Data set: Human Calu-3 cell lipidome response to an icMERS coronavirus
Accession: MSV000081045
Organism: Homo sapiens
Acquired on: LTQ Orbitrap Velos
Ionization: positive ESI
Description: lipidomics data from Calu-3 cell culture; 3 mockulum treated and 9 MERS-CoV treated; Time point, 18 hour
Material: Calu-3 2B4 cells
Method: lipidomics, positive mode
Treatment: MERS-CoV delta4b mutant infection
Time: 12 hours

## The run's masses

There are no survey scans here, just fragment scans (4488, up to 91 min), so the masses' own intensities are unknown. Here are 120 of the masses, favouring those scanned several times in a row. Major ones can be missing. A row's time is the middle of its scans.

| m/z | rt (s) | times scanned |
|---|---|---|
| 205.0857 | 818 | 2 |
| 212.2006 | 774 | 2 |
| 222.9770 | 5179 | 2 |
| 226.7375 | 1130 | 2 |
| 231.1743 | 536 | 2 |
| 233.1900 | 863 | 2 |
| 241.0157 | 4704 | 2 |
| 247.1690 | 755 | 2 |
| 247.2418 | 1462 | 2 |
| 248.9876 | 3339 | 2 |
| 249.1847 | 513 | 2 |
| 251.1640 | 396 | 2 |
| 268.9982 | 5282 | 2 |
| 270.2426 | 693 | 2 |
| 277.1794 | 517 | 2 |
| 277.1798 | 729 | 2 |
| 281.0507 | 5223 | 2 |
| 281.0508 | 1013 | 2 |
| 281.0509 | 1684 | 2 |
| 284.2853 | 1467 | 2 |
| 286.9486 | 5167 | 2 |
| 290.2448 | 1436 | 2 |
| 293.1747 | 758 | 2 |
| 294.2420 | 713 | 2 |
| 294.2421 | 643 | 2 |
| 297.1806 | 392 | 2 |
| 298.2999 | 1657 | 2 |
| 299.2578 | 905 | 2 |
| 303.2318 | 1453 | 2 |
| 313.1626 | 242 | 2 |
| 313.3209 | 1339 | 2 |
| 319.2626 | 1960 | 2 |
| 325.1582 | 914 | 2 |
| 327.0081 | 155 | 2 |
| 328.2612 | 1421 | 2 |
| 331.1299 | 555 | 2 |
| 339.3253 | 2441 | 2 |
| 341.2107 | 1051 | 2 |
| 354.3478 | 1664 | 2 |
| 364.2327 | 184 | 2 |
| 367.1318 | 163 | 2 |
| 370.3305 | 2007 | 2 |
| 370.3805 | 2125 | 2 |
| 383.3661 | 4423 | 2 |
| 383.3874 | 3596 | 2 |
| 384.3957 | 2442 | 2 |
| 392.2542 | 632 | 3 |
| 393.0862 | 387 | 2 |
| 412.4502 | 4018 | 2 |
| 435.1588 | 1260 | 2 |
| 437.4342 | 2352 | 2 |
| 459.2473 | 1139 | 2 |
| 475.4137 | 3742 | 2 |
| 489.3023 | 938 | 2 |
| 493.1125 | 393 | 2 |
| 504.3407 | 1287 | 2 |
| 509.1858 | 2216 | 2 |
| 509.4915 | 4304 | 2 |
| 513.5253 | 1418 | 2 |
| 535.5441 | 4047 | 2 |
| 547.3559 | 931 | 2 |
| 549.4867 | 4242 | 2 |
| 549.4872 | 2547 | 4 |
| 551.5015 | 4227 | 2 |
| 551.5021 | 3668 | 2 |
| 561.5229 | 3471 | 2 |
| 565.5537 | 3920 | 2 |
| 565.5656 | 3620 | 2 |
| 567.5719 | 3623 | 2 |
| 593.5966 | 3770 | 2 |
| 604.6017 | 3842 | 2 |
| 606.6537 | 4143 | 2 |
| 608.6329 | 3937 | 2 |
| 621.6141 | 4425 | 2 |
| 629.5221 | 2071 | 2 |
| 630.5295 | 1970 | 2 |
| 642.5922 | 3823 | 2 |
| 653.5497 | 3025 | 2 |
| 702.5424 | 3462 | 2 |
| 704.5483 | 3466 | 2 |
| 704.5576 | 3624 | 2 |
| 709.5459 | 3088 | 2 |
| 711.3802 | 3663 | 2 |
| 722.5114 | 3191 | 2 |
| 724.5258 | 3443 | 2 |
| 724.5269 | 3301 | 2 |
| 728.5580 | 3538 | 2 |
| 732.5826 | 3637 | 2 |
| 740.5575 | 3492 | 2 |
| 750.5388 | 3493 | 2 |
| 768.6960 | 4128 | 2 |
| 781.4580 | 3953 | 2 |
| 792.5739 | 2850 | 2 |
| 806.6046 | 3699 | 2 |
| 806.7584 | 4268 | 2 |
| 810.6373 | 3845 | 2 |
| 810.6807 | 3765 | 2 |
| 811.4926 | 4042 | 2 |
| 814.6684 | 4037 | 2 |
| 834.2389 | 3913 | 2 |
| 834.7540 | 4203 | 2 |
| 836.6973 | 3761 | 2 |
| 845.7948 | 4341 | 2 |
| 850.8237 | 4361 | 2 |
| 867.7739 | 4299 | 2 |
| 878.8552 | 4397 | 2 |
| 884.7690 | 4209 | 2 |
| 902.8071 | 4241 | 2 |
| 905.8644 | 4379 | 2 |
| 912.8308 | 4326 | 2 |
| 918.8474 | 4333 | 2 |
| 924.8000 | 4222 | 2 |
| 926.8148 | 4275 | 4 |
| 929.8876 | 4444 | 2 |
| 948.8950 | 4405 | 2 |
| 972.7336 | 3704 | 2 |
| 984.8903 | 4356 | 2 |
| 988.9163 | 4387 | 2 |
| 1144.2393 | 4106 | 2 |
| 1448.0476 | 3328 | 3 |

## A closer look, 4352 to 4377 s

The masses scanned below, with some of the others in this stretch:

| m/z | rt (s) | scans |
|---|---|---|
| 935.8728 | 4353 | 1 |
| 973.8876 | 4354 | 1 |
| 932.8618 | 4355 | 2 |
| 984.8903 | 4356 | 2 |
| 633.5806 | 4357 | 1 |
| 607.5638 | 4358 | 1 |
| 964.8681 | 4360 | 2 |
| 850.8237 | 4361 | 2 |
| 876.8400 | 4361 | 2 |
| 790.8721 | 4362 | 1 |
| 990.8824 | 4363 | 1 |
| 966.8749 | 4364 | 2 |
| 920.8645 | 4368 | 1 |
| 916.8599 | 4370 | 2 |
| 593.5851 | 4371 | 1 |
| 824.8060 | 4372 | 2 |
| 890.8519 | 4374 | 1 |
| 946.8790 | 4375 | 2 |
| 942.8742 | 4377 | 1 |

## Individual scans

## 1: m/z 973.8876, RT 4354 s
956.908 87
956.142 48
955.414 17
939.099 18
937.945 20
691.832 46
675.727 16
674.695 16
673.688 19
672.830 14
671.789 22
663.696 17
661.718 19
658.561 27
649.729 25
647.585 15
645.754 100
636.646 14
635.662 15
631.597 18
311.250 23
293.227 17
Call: Best ion formula, uncertain: C61H117N2O6+. This ion alone may not settle the call.

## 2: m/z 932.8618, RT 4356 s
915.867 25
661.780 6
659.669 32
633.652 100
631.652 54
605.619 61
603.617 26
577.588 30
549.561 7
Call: Best ion formula, uncertain: C59H114NO6+. This scan alone may not settle the call.

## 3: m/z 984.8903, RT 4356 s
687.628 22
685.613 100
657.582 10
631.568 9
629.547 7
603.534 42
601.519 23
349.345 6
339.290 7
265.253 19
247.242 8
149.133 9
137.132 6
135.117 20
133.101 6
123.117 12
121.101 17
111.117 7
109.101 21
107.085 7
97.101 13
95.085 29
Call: Level 3: TG 60:4 | C63H114O6 | [M+NH4]+.
Annotated peaks:
- m/z 95.085 C7H11+
- m/z 97.101 C7H13+
- m/z 107.085 C8H11+
- m/z 109.101 C8H13+
- m/z 111.117 C8H15+
- m/z 121.101 C9H13+
- m/z 123.117 C9H15+
- m/z 133.101 C10H13+
- m/z 135.117 C10H15+
- m/z 137.132 C10H17+
- m/z 149.133 C11H17+
- m/z 247.242 C18H31+
- m/z 265.253 C18H33O+
- m/z 339.290 C21H39O3+
- m/z 349.345 C24H45O+
- m/z 601.519 C39H69O4+
- m/z 603.534 C39H71O4+
- m/z 629.547 C41H73O4+
- m/z 631.568 C41H75O4+
- m/z 657.582 C43H77O4+
- m/z 685.613 C45H81O4+
- m/z 687.628 C45H83O4+

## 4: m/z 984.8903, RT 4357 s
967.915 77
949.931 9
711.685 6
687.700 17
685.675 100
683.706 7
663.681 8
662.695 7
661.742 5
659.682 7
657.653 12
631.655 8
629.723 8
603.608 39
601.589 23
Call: Best ion formula, uncertain: C63H118NO6+. This scan alone may not settle the call.
Annotated peaks:
- m/z 601.589 C41H77O2+
- m/z 603.608 C41H79O2+
- m/z 657.653 C45H85O2+
- m/z 663.681 C48H87+
- m/z 683.706 C48H91O+
- m/z 685.675 C46H87NO2+•
- m/z 687.700 C47H91O2+
- m/z 711.685 C45H91O5+

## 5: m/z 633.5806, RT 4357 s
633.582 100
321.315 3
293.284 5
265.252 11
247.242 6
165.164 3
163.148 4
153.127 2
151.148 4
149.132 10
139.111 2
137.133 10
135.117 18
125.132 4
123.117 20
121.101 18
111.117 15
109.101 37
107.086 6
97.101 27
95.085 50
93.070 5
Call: Best ion formula, uncertain: C41H77O4+.
Annotated peaks:
- m/z 93.070 C7H9+
- m/z 95.085 C7H11+
- m/z 97.101 C7H13+
- m/z 107.086 C8H11+
- m/z 109.101 C8H13+
- m/z 111.117 C8H15+
- m/z 121.101 C9H13+
- m/z 123.117 C9H15+
- m/z 125.132 C9H17+
- m/z 135.117 C10H15+
- m/z 137.133 C10H17+
- m/z 139.111 C9H15O+
- m/z 149.132 C11H17+
- m/z 151.148 C11H19+
- m/z 153.127 C10H17O+
- m/z 163.148 C12H19+
- m/z 165.164 C12H21+
- m/z 247.242 C18H31+
- m/z 265.252 C18H33O+
- m/z 293.284 C20H37O+
- m/z 321.315 C22H41O+
- m/z 633.582 C41H77O4+ precursor

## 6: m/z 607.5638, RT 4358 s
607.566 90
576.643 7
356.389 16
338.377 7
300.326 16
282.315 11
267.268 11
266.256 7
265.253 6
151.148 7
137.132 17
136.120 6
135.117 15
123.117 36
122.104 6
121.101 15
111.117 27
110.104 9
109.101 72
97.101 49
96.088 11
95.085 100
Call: Best ion formula, uncertain: C39H75O4+. This scan alone may not settle the call.
Annotated peaks:
- m/z 95.085 C7H11+
- m/z 97.101 C7H13+
- m/z 109.101 C8H13+
- m/z 111.117 C8H15+
- m/z 121.101 C9H13+
- m/z 123.117 C9H15+
- m/z 135.117 C10H15+
- m/z 137.132 C10H17+
- m/z 151.148 C11H19+
- m/z 265.253 C18H33O+
- m/z 267.268 C18H35O+
- m/z 607.566 C39H75O4+ precursor

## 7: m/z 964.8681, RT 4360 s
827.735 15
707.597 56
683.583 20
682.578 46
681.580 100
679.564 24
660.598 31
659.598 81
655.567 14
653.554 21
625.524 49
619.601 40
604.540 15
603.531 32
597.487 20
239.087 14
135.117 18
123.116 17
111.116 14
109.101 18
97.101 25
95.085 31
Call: Best ion formula, uncertain: C63H114NO5+. This scan alone may not settle the call.
Annotated peaks:
- m/z 95.085 C7H11+
- m/z 97.101 C7H13+
- m/z 109.101 C8H13+
- m/z 111.116 C8H15+
- m/z 123.116 C9H15+
- m/z 135.117 C10H15+
- m/z 597.487 C39H65O4+
- m/z 604.540 C39H72O4+•
- m/z 619.601 C41H79O3+
- m/z 655.567 C43H75O4+
- m/z 659.598 C43H79O4+
- m/z 679.564 C45H75O4+
- m/z 681.580 C45H77O4+
- m/z 682.578 C44H76NO4+
- m/z 707.597 C47H79O4+
- m/z 827.735 C53H97NO5+•

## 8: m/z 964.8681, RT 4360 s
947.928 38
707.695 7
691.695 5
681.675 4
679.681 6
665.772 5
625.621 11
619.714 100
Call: Best ion formula, uncertain: C63H114NO5+. This scan alone may not settle the call.
Annotated peaks:
- m/z 619.714 C44H91+
- m/z 681.675 C44H89O4+
- m/z 691.695 C46H91O3+

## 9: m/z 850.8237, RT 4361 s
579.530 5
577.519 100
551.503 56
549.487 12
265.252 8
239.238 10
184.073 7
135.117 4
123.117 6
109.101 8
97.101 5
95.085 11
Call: Best ion formula, uncertain: C54H108NO5+. This scan alone may not settle the call. Much of the strong signal is not assigned to this ion.

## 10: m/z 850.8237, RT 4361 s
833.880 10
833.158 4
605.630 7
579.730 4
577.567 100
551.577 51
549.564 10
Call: Best ion formula, uncertain: C54H108NO5+. This scan alone may not settle the call.

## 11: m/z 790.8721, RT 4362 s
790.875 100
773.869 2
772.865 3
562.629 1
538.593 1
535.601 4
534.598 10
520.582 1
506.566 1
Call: [M+H]+ of C54H111NO; a weak lead is N,N-dioctadecyloctadecan-1-amine oxide, CCCCCCCCCCCCCCCCCC[N+]([O-])(CCCCCCCCCCCCCCCCCC)CCCCCCCCCCCCCCCCCC or something close to it.
Annotated peaks:
- m/z 506.566 C35H72N+
- m/z 520.582 C36H74N+
- m/z 534.598 C37H76N+
- m/z 538.593 C36H76NO+
- m/z 562.629 C39H80N+
- m/z 772.865 C54H110N+
- m/z 790.875 C54H112NO+ precursor

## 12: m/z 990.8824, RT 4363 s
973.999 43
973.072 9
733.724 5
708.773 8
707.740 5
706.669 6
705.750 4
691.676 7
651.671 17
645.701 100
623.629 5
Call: Best ion formula, uncertain: C65H116NO5+. This scan alone may not settle the call.

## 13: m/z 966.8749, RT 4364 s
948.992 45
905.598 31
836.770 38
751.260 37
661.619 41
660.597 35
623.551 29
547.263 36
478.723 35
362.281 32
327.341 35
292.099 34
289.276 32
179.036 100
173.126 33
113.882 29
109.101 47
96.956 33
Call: Best ion formula, uncertain: C63H114NO5+. The selected precursor is its M+2 isotope peak.

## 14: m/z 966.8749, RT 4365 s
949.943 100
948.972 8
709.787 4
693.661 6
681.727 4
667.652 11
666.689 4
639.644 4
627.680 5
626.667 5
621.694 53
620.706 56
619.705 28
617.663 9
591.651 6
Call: Best ion formula, uncertain: C63H114NO5+. The selected precursor is its M+2 isotope peak.

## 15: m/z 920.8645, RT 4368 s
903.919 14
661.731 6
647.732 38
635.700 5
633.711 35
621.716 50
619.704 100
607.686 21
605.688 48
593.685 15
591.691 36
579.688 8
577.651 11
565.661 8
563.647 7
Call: Best ion formula, uncertain: C58H114NO6+. This scan alone may not settle the call.

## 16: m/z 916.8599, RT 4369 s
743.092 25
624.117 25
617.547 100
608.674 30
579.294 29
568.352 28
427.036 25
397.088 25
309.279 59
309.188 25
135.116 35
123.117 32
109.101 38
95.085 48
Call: Best ion formula, uncertain: C59H112NO5+. The selected precursor is its M+2 isotope peak.

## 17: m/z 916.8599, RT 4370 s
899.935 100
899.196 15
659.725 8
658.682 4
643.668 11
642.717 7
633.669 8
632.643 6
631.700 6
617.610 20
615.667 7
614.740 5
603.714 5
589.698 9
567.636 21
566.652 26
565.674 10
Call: Best ion formula, uncertain: C59H112NO5+. The selected precursor is its M+2 isotope peak.

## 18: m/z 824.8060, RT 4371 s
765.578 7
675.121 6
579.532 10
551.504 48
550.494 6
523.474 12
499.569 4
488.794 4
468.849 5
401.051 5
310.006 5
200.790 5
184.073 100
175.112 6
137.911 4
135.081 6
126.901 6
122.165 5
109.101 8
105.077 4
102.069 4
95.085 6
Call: Small ions: 135.081 C9H11O+, 109.101 C8H13+, 95.085 C7H11+. Formula: undetermined. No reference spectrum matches.

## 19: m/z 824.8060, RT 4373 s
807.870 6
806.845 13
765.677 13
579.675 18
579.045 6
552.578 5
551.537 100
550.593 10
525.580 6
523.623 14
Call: Best ion formula, uncertain: C52H106NO5+.

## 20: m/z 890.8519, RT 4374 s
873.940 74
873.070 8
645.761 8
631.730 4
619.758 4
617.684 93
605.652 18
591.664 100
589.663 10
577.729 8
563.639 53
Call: Best ion formula, uncertain: C57H112NO5+. This scan alone may not settle the call.

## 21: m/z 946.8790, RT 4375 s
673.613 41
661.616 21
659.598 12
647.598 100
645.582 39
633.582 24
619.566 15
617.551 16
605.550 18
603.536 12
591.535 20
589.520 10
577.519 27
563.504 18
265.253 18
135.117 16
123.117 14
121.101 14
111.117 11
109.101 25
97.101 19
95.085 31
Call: Level 3: TG 57:2 | C60H112O6 | [M+NH4]+.
Annotated peaks:
- m/z 95.085 C7H11+
- m/z 97.101 C7H13+
- m/z 109.101 C8H13+
- m/z 111.117 C8H15+
- m/z 121.101 C9H13+
- m/z 123.117 C9H15+
- m/z 135.117 C10H15+
- m/z 265.253 C18H33O+
- m/z 563.504 C36H67O4+
- m/z 577.519 C37H69O4+
- m/z 589.520 C38H69O4+
- m/z 591.535 C38H71O4+
- m/z 603.536 C39H71O4+
- m/z 605.550 C39H73O4+
- m/z 617.551 C40H73O4+
- m/z 619.566 C40H75O4+
- m/z 633.582 C41H77O4+
- m/z 645.582 C42H77O4+
- m/z 647.598 C42H79O4+
- m/z 659.598 C43H79O4+
- m/z 661.616 C43H81O4+
- m/z 673.613 C44H81O4+

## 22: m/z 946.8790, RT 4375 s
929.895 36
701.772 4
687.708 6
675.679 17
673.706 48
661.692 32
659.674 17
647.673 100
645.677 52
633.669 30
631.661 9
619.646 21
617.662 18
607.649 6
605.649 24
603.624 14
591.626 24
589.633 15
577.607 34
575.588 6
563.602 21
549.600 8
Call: Best ion formula, uncertain: C60H116NO6+. This scan alone may not settle the call.

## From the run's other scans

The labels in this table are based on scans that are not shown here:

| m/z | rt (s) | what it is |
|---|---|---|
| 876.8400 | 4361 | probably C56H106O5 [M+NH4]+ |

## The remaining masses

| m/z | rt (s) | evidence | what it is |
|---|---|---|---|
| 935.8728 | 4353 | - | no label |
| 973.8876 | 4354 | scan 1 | tentatively C61H117N2O6+ |
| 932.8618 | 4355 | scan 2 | tentatively C59H114NO6+ |
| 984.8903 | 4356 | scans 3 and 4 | TG 60:4, C63H114O6 [M+NH4]+ |
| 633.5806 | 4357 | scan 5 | tentatively C41H77O4+ |
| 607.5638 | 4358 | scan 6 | tentatively C39H75O4+ |
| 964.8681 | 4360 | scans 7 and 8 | tentatively C63H114NO5+ |
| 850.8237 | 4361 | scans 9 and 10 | tentatively C54H108NO5+ (the spectrum may be mixed) |
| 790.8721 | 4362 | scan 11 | tentatively N,N-dioctadecyloctadecan-1-amine oxide or an isomer, C54H111NO [M+H]+, usually a lab contaminant |
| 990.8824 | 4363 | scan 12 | tentatively C65H116NO5+ |
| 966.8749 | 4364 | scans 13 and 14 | perhaps an isotope peak of C63H114NO5+ |
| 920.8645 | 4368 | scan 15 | tentatively C58H114NO6+ |
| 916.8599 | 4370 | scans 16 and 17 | perhaps an isotope peak of C59H112NO5+ |
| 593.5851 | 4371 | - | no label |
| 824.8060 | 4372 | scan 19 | tentatively C52H106NO5+ |
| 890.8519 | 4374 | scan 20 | tentatively C57H112NO5+ |
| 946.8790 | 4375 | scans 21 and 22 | TG 57:2, C60H112O6 [M+NH4]+ |
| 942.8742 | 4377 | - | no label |